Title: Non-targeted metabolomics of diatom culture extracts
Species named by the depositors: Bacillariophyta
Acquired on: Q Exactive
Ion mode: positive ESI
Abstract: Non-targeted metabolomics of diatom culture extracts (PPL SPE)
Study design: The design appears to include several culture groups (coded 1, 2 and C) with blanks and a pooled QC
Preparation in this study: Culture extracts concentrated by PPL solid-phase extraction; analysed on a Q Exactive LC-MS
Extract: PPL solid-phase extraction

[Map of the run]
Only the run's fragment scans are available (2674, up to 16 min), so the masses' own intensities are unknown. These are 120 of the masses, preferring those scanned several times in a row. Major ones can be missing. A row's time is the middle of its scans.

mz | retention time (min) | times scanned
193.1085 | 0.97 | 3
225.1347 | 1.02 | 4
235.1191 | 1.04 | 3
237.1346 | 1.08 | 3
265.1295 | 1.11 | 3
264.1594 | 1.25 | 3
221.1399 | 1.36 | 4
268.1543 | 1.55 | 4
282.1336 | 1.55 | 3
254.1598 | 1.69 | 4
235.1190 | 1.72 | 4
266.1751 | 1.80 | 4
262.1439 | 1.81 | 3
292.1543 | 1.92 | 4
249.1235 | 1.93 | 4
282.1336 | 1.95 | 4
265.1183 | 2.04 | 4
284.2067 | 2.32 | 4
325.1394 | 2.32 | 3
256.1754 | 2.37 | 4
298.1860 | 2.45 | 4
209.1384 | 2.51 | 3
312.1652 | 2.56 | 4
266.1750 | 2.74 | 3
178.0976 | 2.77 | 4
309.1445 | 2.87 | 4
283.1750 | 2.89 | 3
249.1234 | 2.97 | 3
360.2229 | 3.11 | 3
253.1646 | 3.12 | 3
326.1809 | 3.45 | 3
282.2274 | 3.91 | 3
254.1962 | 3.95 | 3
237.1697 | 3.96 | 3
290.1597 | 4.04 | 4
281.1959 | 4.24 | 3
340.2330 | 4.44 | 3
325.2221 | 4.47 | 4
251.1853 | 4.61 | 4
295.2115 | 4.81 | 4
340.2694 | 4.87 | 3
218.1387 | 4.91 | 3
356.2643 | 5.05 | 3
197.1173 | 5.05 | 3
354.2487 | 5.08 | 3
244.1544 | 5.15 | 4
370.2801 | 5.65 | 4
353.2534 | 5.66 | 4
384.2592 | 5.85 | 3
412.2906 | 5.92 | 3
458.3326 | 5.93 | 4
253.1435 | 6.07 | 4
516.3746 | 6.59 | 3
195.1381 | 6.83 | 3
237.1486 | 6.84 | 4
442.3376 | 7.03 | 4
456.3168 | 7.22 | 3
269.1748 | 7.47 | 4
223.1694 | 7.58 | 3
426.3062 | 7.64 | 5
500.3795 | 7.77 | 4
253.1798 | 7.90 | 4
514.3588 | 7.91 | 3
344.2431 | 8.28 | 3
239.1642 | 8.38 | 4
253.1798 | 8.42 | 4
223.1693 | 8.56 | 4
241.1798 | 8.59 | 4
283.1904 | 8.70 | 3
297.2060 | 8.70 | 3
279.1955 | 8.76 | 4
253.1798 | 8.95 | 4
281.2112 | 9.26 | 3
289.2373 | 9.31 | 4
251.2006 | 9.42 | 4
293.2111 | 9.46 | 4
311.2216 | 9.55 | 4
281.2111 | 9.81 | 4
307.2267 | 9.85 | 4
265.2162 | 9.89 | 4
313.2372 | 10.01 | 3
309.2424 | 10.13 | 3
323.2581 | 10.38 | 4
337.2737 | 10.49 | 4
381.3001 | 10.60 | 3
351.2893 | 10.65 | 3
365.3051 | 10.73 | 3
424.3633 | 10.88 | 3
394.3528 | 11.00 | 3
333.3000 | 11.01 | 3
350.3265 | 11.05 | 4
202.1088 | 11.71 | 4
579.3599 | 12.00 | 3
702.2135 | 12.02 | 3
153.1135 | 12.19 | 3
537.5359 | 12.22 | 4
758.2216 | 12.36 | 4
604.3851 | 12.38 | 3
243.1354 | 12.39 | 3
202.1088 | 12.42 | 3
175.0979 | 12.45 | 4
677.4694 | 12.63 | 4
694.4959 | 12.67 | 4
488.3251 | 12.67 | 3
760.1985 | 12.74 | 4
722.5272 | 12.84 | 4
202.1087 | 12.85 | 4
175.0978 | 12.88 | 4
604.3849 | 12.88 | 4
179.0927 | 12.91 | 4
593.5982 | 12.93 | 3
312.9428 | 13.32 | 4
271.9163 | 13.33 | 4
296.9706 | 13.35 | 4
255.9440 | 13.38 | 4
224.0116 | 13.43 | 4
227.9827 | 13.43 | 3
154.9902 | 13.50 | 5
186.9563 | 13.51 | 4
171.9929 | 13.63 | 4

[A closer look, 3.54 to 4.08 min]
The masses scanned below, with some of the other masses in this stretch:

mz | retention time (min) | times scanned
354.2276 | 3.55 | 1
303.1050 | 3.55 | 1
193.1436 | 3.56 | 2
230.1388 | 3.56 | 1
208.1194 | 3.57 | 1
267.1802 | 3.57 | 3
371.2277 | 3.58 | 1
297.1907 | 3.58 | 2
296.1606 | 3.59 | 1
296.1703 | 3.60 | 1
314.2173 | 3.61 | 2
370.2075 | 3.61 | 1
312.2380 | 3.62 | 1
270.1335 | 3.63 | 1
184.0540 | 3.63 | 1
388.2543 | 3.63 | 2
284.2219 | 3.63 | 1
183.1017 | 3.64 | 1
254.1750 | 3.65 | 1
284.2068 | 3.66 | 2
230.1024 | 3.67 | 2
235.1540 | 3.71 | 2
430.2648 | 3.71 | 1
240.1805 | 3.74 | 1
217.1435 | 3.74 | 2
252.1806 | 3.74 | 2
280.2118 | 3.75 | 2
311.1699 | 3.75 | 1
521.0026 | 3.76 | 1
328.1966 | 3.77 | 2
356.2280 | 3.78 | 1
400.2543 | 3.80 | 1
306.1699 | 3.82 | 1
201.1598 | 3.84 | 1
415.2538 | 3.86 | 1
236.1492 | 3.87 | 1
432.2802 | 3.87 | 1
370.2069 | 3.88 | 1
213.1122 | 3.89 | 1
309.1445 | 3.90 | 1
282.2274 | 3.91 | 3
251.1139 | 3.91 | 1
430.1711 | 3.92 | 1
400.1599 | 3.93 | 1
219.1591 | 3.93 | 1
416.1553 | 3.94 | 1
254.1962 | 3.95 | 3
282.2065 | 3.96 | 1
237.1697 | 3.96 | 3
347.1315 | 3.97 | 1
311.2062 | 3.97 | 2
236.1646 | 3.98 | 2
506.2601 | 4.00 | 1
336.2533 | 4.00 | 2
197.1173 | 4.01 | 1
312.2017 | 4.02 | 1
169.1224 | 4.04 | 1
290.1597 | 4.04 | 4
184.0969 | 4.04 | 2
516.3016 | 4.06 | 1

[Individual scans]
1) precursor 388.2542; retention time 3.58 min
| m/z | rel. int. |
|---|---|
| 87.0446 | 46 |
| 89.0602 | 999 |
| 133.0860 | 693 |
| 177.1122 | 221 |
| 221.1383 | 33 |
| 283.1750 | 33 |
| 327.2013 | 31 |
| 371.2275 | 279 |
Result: Best structure, with high confidence: Octaethylene glycol, OCCOCCOCCOCCOCCOCCOCCOCCO (C16H34O9, [M+NH4]+).
Peak assignments:
87.0446 C4H7O2+
89.0602 C4H9O2+
133.0860 C6H13O3+
177.1122 C8H17O4+
Structure candidates for C16H34O9 [M+NH4]+, most likely first:
Octaethylene glycol, OCCOCCOCCOCCOCCOCCOCCOCCO (0.91)
something else (0.09)

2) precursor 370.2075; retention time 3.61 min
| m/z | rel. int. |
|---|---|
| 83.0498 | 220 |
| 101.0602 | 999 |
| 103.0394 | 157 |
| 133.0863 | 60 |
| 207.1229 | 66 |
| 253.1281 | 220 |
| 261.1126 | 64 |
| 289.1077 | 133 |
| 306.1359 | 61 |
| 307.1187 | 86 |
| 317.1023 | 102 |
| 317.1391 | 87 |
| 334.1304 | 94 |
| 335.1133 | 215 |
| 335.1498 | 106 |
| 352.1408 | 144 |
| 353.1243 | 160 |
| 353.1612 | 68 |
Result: Best ion formula, uncertain: C15H32NO9+. The call may need more than this one scan.
Peak assignments:
83.0498 C5H7O+
101.0602 C5H9O2+
103.0394 C4H7O3+
133.0863 C6H13O3+
207.1229 C9H19O5+
253.1281 C10H21O7+

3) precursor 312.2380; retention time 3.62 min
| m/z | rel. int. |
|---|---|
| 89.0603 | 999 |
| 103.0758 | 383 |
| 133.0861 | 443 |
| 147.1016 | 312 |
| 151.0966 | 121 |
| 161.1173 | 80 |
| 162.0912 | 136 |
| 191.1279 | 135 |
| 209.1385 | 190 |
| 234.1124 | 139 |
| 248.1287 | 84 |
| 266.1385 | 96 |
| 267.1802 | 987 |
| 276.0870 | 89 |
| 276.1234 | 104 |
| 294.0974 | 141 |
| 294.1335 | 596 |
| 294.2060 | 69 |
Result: Ion C14H34NO6+, likely [M+NH4]+ of C14H30O6; structure open.
Peak assignments:
89.0603 C4H9O2+
103.0758 C5H11O2+
133.0861 C6H13O3+
147.1016 C7H15O3+
151.0966 C6H15O4+
161.1173 C8H17O3+
209.1385 C9H21O5+
267.1802 C12H27O6+ loss of C2H7N

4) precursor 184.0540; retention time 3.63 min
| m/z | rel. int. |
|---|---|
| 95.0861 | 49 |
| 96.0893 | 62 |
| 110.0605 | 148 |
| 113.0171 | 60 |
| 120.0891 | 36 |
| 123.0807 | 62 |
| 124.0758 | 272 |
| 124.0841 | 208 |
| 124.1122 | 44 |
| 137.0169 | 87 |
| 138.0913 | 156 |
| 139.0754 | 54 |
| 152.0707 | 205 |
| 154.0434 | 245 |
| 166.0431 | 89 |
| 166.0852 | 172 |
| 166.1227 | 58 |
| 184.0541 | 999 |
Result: Mass differences fit H2O to 166.0431, CH2O to 154.0434. By mass alone: 124.0758 C7H10NO+, 110.0605 C6H8NO+, 95.0861 C7H11+.

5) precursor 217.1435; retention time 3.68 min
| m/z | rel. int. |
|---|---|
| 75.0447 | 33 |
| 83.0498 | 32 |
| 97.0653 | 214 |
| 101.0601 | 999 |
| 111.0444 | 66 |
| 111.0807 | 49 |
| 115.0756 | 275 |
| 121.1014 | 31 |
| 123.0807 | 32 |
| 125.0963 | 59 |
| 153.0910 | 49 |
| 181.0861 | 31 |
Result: Ion C11H21O4+, likely [M+H]+ of C11H20O4; structure open.
Peak assignments:
97.0653 C6H9O+
101.0601 C5H9O2+
111.0444 C6H7O2+
111.0807 C7H11O+
115.0756 C6H11O2+
125.0963 C8H13O+ loss of C3H8O3
153.0910 C9H13O2+

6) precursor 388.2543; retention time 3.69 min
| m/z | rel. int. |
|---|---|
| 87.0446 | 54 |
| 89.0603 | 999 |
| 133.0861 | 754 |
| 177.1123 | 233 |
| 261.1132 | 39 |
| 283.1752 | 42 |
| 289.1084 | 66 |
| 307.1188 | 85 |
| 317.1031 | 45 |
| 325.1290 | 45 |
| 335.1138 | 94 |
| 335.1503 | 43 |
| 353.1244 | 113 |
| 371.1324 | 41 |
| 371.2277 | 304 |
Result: Likely Octaethylene glycol, OCCOCCOCCOCCOCCOCCOCCOCCO (C16H34O9, [M+NH4]+).
Peak assignments:
87.0446 C4H7O2+
89.0603 C4H9O2+
133.0861 C6H13O3+
177.1123 C8H17O4+
283.1752 C12H27O7+
371.2277 C16H35O9+ loss of NH3
Structure candidates for C16H34O9 [M+NH4]+, most likely first:
Octaethylene glycol, OCCOCCOCCOCCOCCOCCOCCOCCO (0.87)
something else (0.13)

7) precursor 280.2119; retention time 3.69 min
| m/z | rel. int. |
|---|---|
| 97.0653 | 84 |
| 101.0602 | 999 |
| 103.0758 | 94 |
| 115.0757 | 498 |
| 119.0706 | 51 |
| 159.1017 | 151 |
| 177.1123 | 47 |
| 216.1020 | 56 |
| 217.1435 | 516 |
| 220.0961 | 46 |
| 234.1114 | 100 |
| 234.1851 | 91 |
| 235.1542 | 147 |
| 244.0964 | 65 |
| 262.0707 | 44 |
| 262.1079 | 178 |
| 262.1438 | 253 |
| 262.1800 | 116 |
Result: Best ion formula, uncertain: C13H30NO5+. The call may need more than this one scan.
Peak assignments:
97.0653 C6H9O+
101.0602 C5H9O2+
103.0758 C5H11O2+
115.0757 C6H11O2+
119.0706 C5H11O3+
177.1123 C8H17O4+
217.1435 C11H21O4+
235.1542 C11H23O5+ loss of C2H7N

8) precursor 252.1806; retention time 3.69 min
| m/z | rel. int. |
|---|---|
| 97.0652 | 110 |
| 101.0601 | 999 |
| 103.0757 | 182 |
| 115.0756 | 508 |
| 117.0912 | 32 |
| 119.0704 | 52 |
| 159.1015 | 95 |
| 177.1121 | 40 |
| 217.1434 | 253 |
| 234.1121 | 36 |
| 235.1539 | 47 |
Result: Ion C11H26NO5+, likely [M+NH4]+ of C11H22O5; structure open.
Peak assignments:
97.0652 C6H9O+
101.0601 C5H9O2+
103.0757 C5H11O2+
115.0756 C6H11O2+
119.0704 C5H11O3+
159.1015 C8H15O3+
177.1121 C8H17O4+ loss of C3H9NO
217.1434 C11H21O4+ loss of H2O + NH3
235.1539 C11H23O5+ loss of NH3

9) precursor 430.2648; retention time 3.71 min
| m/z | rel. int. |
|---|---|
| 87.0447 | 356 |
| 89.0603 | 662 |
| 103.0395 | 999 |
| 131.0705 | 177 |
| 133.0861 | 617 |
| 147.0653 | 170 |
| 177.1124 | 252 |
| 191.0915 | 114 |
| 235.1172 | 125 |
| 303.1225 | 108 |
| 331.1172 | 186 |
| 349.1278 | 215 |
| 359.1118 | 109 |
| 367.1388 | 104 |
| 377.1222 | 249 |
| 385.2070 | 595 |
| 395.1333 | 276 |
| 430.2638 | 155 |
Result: Ion C18H40NO10+, likely [M+NH4]+ of C18H36O10; structure open.
Peak assignments:
87.0447 C4H7O2+
89.0603 C4H9O2+
103.0395 C4H7O3+
131.0705 C6H11O3+
133.0861 C6H13O3+
147.0653 C6H11O4+
177.1124 C8H17O4+
191.0915 C8H15O5+
385.2070 C16H33O10+ loss of C2H7N
430.2638 C18H40NO10+ (precursor)
Structure candidates for C18H36O10 [M+NH4]+, most likely first:
CCOC(=O)COCCOCCOCCOCCOCCOCCOCCO (0.35)
COC(=O)CCOCCOCCOCCOCCOCCOCCOCCO (0.13)
something else (0.52)

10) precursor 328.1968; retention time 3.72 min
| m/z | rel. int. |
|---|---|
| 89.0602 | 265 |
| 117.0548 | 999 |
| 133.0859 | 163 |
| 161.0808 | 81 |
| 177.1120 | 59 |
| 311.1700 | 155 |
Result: Likely COC(=O)COCCOCCOCCOCCOCCO (C13H26O8, [M+NH4]+).
Peak assignments:
89.0602 C4H9O2+
117.0548 C5H9O3+
133.0859 C6H13O3+
161.0808 C7H13O4+
177.1120 C8H17O4+
Structure candidates for C13H26O8 [M+NH4]+, most likely first:
COC(=O)COCCOCCOCCOCCOCCO (0.73)
something else (0.27)

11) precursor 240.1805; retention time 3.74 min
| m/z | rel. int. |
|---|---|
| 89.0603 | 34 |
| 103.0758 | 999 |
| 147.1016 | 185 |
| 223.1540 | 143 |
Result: Likely Tetraglyme, COCCOCCOCCOCCOC (C10H22O5, [M+NH4]+). Class: Organooxygen compounds.
Peak assignments:
103.0758 C5H11O2+
147.1016 C7H15O3+
223.1540 C10H23O5+ loss of NH3
Structure candidates for C10H22O5 [M+NH4]+, most likely first:
Tetraglyme, COCCOCCOCCOCCOC (0.73)
something else (0.27)

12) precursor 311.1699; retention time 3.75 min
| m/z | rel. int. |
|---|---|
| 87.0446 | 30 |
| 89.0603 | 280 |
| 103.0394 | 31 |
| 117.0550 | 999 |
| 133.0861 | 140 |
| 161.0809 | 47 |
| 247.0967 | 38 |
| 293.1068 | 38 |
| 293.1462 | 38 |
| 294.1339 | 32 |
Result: Elutes with scan 10, and the two masses fit one molecule, C13H26O8, as [M+NH4]+ there and [M+H]+ here. [M+H]+ of C13H26O8; a weak lead is COC(=O)COCCOCCOCCOCCOCCO or something close to it.
Peak assignments:
89.0603 C4H9O2+
117.0550 C5H9O3+
133.0861 C6H13O3+
161.0809 C7H13O4+
Structure candidates for C13H26O8 [M+H]+, most likely first:
COC(=O)COCCOCCOCCOCCOCCO (0.21)
something else (0.79)

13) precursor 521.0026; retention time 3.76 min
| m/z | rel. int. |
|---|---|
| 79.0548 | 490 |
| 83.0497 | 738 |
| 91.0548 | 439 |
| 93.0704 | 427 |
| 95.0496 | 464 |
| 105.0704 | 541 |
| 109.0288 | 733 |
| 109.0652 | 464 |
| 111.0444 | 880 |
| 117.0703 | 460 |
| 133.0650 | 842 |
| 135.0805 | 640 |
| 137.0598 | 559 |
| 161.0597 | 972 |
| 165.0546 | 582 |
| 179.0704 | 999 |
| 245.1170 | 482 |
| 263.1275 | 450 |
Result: By mass alone: 135.0805 C9H11O+, 117.0703 C9H9+, 111.0444 C6H7O2+, 109.0652 C7H9O+, 109.0288 C6H5O2+, 105.0704 C8H9+, 95.0496 C6H7O+, 93.0704 C7H9+, 91.0548 C7H7+, 83.0497 C5H7O+, 79.0548 C6H7+.

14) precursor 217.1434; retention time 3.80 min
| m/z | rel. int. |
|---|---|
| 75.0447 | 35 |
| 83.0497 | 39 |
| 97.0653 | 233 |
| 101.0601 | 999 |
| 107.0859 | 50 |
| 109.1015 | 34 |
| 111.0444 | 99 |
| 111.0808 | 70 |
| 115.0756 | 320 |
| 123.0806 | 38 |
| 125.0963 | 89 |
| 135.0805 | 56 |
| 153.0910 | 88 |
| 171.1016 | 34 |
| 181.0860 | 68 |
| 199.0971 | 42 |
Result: Appears at about the same time as scan 8, and together they fit one molecule, C11H22O5, as [M+NH4]+ there and [M+H-H2O]+ here. That would make the ion C11H21O4+.
Peak assignments:
97.0653 C6H9O+
101.0601 C5H9O2+
107.0859 C8H11+
111.0444 C6H7O2+
111.0808 C7H11O+
115.0756 C6H11O2+
125.0963 C8H13O+ loss of C3H8O3
135.0805 C9H11O+
153.0910 C9H13O2+

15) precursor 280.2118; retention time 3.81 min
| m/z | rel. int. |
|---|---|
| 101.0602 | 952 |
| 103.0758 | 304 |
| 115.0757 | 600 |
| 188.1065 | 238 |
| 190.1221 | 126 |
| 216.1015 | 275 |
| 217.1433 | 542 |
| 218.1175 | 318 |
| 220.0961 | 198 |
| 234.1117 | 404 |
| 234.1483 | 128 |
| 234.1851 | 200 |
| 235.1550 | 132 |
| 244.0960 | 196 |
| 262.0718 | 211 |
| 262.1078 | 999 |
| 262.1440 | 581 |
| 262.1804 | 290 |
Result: Best ion formula, uncertain: C13H30NO5+. The call may need more than this one scan.

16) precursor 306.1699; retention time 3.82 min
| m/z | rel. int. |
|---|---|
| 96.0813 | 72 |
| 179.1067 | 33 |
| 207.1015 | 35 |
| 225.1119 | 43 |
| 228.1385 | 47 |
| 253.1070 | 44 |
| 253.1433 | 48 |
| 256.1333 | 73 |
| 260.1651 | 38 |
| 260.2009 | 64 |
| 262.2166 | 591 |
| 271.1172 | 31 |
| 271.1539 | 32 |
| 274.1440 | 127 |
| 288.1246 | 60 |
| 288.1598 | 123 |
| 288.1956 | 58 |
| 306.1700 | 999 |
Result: Ion C17H24NO4+, likely [M+H]+ of C17H23NO4; structure open.

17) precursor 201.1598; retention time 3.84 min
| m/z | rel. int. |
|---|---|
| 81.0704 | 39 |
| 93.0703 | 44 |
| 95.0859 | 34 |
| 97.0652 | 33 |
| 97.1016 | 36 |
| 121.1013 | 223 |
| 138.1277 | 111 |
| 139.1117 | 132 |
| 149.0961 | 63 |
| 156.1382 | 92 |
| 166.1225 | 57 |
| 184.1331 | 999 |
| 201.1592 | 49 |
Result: Tentatively decanediamide, NC(=O)CCCCCCCCC(N)=O (C10H20N2O2, [M+H]+).
Peak assignments:
93.0703 C7H9+
138.1277 C9H16N+ loss of CH5NO2
139.1117 C9H15O+ loss of CH6N2O
156.1382 C9H18NO+ loss of CH3NO
166.1225 C10H16NO+ loss of H2O + NH3
184.1331 C10H18NO2+ loss of NH3
201.1592 C10H21N2O2+ (precursor)
Structure candidates for C10H20N2O2 [M+H]+, most likely first:
decanediamide, NC(=O)CCCCCCCCC(N)=O (0.63)
2-methylnonanediamide, CC(CCCCCCC(N)=O)C(N)=O (0.03)
something else (0.34)

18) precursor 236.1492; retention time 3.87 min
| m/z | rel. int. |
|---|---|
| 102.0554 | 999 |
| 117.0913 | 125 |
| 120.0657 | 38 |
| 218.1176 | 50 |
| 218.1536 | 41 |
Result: Best ion formula, uncertain: C10H22NO5+.
Peak assignments:
102.0554 C4H8NO2+
117.0913 C6H13O2+

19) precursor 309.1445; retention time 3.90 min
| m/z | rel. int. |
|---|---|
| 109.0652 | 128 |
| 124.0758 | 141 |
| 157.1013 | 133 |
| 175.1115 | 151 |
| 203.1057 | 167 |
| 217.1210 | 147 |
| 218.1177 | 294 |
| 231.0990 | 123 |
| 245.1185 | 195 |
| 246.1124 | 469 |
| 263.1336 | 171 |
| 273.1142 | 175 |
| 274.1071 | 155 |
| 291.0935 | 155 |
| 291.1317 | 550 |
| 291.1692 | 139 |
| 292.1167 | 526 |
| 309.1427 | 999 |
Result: Mass differences fit H2O + NH3 to 274.1071, C6H6 to 231.0990. By mass alone: 157.1013 C12H13+, 124.0758 C7H10NO+, 109.0652 C7H9O+.

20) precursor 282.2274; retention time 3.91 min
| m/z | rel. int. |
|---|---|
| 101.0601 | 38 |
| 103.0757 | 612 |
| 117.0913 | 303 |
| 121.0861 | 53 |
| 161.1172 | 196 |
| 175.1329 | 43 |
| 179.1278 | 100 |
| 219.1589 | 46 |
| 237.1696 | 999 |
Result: Ion C13H32NO5+, likely [M+NH4]+ of C13H28O5; structure open.
Peak assignments:
103.0757 C5H11O2+
117.0913 C6H13O2+
179.1278 C8H19O4+
219.1589 C11H23O4+
237.1696 C11H25O5+ loss of C2H7N

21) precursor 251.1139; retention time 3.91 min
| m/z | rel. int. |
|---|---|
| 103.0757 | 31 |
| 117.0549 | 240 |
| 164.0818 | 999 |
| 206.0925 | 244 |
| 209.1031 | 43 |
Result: Ion C11H15N4O3+, likely [M+H]+ of C11H14N4O3; structure open.
Peak assignments:
117.0549 C5H9O3+
164.0818 C8H10N3O+ loss of C3H5NO2
206.0925 C10H12N3O2+ loss of CH3NO
209.1031 C9H13N4O2+ loss of C2H2O

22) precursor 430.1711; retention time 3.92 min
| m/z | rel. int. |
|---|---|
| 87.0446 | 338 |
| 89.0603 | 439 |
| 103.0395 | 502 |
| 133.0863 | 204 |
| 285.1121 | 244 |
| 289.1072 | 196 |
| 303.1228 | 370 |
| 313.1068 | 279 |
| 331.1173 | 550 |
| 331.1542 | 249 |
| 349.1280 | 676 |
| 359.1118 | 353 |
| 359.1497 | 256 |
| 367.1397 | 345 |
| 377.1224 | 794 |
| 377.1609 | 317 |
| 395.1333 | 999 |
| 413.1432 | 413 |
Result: Ion C19H28NO10+, likely [M+NH4]+ of C19H24O10; structure open.

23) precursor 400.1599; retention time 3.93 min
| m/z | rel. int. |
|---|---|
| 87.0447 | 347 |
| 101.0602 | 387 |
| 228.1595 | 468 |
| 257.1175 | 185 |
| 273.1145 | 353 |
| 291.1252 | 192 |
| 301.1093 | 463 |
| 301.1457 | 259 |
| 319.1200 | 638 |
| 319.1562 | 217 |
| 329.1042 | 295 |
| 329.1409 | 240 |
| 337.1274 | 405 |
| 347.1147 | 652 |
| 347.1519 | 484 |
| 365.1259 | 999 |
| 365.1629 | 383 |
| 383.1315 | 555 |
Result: The ion is C18H26NO9+.

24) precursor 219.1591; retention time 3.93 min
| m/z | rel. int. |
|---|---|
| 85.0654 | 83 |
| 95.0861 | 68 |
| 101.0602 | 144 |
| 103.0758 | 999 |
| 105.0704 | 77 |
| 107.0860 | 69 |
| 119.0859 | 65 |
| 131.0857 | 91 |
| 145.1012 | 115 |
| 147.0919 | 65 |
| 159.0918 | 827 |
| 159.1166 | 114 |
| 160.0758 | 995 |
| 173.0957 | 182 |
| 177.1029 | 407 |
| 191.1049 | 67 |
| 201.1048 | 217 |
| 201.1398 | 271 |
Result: By mass alone: 159.0918 C10H11N2+, 147.0919 C9H11N2+, 103.0758 C5H11O2+, 101.0602 C5H9O2+, 85.0654 C5H9O+.

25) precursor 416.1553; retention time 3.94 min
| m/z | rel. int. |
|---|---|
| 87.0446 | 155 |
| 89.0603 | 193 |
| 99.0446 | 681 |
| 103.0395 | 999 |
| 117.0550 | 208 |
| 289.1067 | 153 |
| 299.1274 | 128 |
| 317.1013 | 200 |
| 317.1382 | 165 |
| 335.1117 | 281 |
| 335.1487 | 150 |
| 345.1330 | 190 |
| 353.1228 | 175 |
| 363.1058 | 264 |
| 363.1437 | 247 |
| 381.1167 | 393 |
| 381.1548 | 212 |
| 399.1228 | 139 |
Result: Ion C18H26NO10+, likely [M+NH4]+ of C18H22O10; structure open.

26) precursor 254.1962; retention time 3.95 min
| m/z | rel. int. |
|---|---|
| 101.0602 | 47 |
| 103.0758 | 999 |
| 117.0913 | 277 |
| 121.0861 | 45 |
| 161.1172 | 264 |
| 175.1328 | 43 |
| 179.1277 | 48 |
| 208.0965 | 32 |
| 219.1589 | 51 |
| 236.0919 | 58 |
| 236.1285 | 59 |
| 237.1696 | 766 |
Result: Ion C11H28NO5+, likely [M+NH4]+ of C11H24O5; structure open. Class: Organooxygen compounds.
Peak assignments:
101.0602 C5H9O2+
103.0758 C5H11O2+
117.0913 C6H13O2+
161.1172 C8H17O3+
175.1328 C9H19O3+
179.1277 C8H19O4+ loss of C3H9NO
219.1589 C11H23O4+ loss of H2O + NH3
237.1696 C11H25O5+ loss of NH3
Structure candidates for C11H24O5 [M+NH4]+, most likely first:
CC(O)COC(C)COC(C)COCCO (0.28)
CC(CO)OCC(C)OCC(C)OCCO (in silico) (0.04)
something else (0.68)

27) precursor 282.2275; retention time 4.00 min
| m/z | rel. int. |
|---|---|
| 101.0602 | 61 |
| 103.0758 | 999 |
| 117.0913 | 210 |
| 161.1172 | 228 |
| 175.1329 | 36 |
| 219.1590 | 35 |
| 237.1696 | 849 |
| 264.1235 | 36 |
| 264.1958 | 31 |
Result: Ion C13H32NO5+, likely [M+NH4]+ of C13H28O5; structure open.
Peak assignments:
101.0602 C5H9O2+
103.0758 C5H11O2+
117.0913 C6H13O2+
237.1696 C11H25O5+ loss of C2H7N

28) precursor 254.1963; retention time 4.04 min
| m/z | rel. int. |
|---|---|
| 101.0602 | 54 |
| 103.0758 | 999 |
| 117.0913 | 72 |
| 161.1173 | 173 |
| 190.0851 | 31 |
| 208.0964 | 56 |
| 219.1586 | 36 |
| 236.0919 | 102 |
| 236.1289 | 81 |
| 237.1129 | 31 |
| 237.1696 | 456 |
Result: Ion C11H28NO5+, likely [M+NH4]+ of C11H24O5; structure open. Class: Organooxygen compounds.
Peak assignments:
101.0602 C5H9O2+
103.0758 C5H11O2+
117.0913 C6H13O2+
161.1173 C8H17O3+
237.1696 C11H25O5+ loss of NH3
Structure candidates for C11H24O5 [M+NH4]+, most likely first:
CC(O)COC(C)COC(C)COCCO (0.28)
CC(CO)OCC(C)OCC(C)OCCO (in silico) (0.04)
something else (0.68)

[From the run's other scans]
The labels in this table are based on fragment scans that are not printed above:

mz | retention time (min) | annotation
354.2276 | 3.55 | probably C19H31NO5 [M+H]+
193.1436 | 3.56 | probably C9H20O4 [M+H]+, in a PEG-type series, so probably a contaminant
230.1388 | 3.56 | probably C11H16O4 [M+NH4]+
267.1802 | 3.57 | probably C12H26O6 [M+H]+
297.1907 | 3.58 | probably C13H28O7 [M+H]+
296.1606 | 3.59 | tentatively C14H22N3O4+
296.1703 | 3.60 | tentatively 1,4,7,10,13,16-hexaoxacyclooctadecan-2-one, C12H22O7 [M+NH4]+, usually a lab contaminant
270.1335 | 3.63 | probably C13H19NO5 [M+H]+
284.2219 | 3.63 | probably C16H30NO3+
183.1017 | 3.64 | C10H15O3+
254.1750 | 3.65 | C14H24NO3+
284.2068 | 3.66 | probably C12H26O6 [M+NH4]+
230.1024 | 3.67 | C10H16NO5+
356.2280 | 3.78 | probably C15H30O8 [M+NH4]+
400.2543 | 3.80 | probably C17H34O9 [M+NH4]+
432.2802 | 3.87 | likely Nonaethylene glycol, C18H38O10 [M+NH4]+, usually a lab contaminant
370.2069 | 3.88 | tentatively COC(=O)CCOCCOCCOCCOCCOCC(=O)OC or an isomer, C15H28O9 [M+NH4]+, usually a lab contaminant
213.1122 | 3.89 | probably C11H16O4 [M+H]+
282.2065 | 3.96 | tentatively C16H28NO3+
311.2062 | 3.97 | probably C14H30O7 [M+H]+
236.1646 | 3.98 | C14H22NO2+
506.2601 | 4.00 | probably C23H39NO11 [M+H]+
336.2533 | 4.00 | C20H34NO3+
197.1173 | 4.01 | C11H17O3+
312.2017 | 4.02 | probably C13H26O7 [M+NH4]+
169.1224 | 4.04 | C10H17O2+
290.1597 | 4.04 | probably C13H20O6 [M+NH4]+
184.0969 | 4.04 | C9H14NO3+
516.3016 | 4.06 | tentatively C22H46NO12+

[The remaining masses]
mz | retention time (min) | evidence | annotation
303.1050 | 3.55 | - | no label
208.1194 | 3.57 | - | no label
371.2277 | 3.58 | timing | probably [M+H]+ of the molecule that gives 388.2543 (Octaethylene glycol), usually a lab contaminant
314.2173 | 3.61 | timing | probably [M+NH4]+ of the molecule that gives 297.1907 (C13H28O7)
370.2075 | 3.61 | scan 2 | tentatively C15H32NO9+
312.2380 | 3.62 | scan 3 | probably C14H30O6 [M+NH4]+
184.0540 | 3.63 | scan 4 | no label
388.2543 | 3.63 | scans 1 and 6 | Octaethylene glycol, C16H34O9 [M+NH4]+, usually a lab contaminant
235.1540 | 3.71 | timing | probably [M+H]+ of the molecule that gives 252.1806 (C11H22O5)
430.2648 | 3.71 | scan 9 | probably C18H36O10 [M+NH4]+
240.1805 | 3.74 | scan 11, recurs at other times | likely Tetraglyme, C10H22O5 [M+NH4]+, usually a lab contaminant (perhaps background, or a peak's tail)
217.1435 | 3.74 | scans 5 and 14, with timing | probably [M+H-H2O]+ of the molecule that gives 252.1806 (C11H22O5)
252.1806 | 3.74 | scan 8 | probably C11H22O5 [M+NH4]+
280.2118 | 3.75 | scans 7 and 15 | tentatively C13H30NO5+
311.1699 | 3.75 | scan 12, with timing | probably [M+H]+ of the molecule that gives 328.1966 (likely COC(=O)COCCOCCOCCOCCOCCO), usually a lab contaminant
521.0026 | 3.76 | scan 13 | no label
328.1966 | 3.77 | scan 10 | likely COC(=O)COCCOCCOCCOCCOCCO, C13H26O8 [M+NH4]+, usually a lab contaminant
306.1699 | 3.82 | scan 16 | probably C17H23NO4 [M+H]+
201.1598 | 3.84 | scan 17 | tentatively decanediamide, C10H20N2O2 [M+H]+
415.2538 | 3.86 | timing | probably [M+H]+ of the molecule that gives 432.2802 (likely Nonaethylene glycol), usually a lab contaminant
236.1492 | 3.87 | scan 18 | tentatively C10H22NO5+
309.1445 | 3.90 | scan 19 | no label
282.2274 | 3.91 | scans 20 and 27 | probably C13H28O5 [M+NH4]+
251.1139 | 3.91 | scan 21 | probably C11H14N4O3 [M+H]+
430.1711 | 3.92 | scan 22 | probably C19H24O10 [M+NH4]+
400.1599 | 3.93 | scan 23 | probably C18H26NO9+
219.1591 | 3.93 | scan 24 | no label
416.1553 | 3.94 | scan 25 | probably C18H22O10 [M+NH4]+
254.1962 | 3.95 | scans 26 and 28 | probably C11H24O5 [M+NH4]+, in a PEG-type series, so probably a contaminant
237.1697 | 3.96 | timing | probably [M+H]+ of the molecule that gives 254.1962 (C11H24O5), in a PEG-type series, so probably a contaminant
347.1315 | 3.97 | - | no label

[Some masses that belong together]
- At 3.58 min, 2 masses probably come from one molecule, C13H28O7: 297.1907 [M+H]+ and 314.2173 [M+NH4]+.
- At 3.63 min, 2 masses probably come from one molecule, Octaethylene glycol (C16H34O9), usually a lab contaminant: 388.2543 [M+NH4]+ and 371.2277 [M+H]+.
- At 3.74 min, 3 masses probably come from one molecule, C11H22O5: 252.1806 [M+NH4]+, 235.1540 [M+H]+ and 217.1435 [M+H-H2O]+.
- At 3.77 min, 2 masses probably come from one molecule, likely COC(=O)COCCOCCOCCOCCOCCO (C13H26O8), usually a lab contaminant: 328.1966 [M+NH4]+ and 311.1699 [M+H]+.
- At 3.87 min, 2 masses probably come from one molecule, likely Nonaethylene glycol (C18H38O10), usually a lab contaminant: 432.2802 [M+NH4]+ and 415.2538 [M+H]+.
- At 3.95 min, 2 masses probably come from one molecule, C11H24O5, in a PEG-type series, so probably a contaminant: 254.1962 [M+NH4]+ and 237.1697 [M+H]+.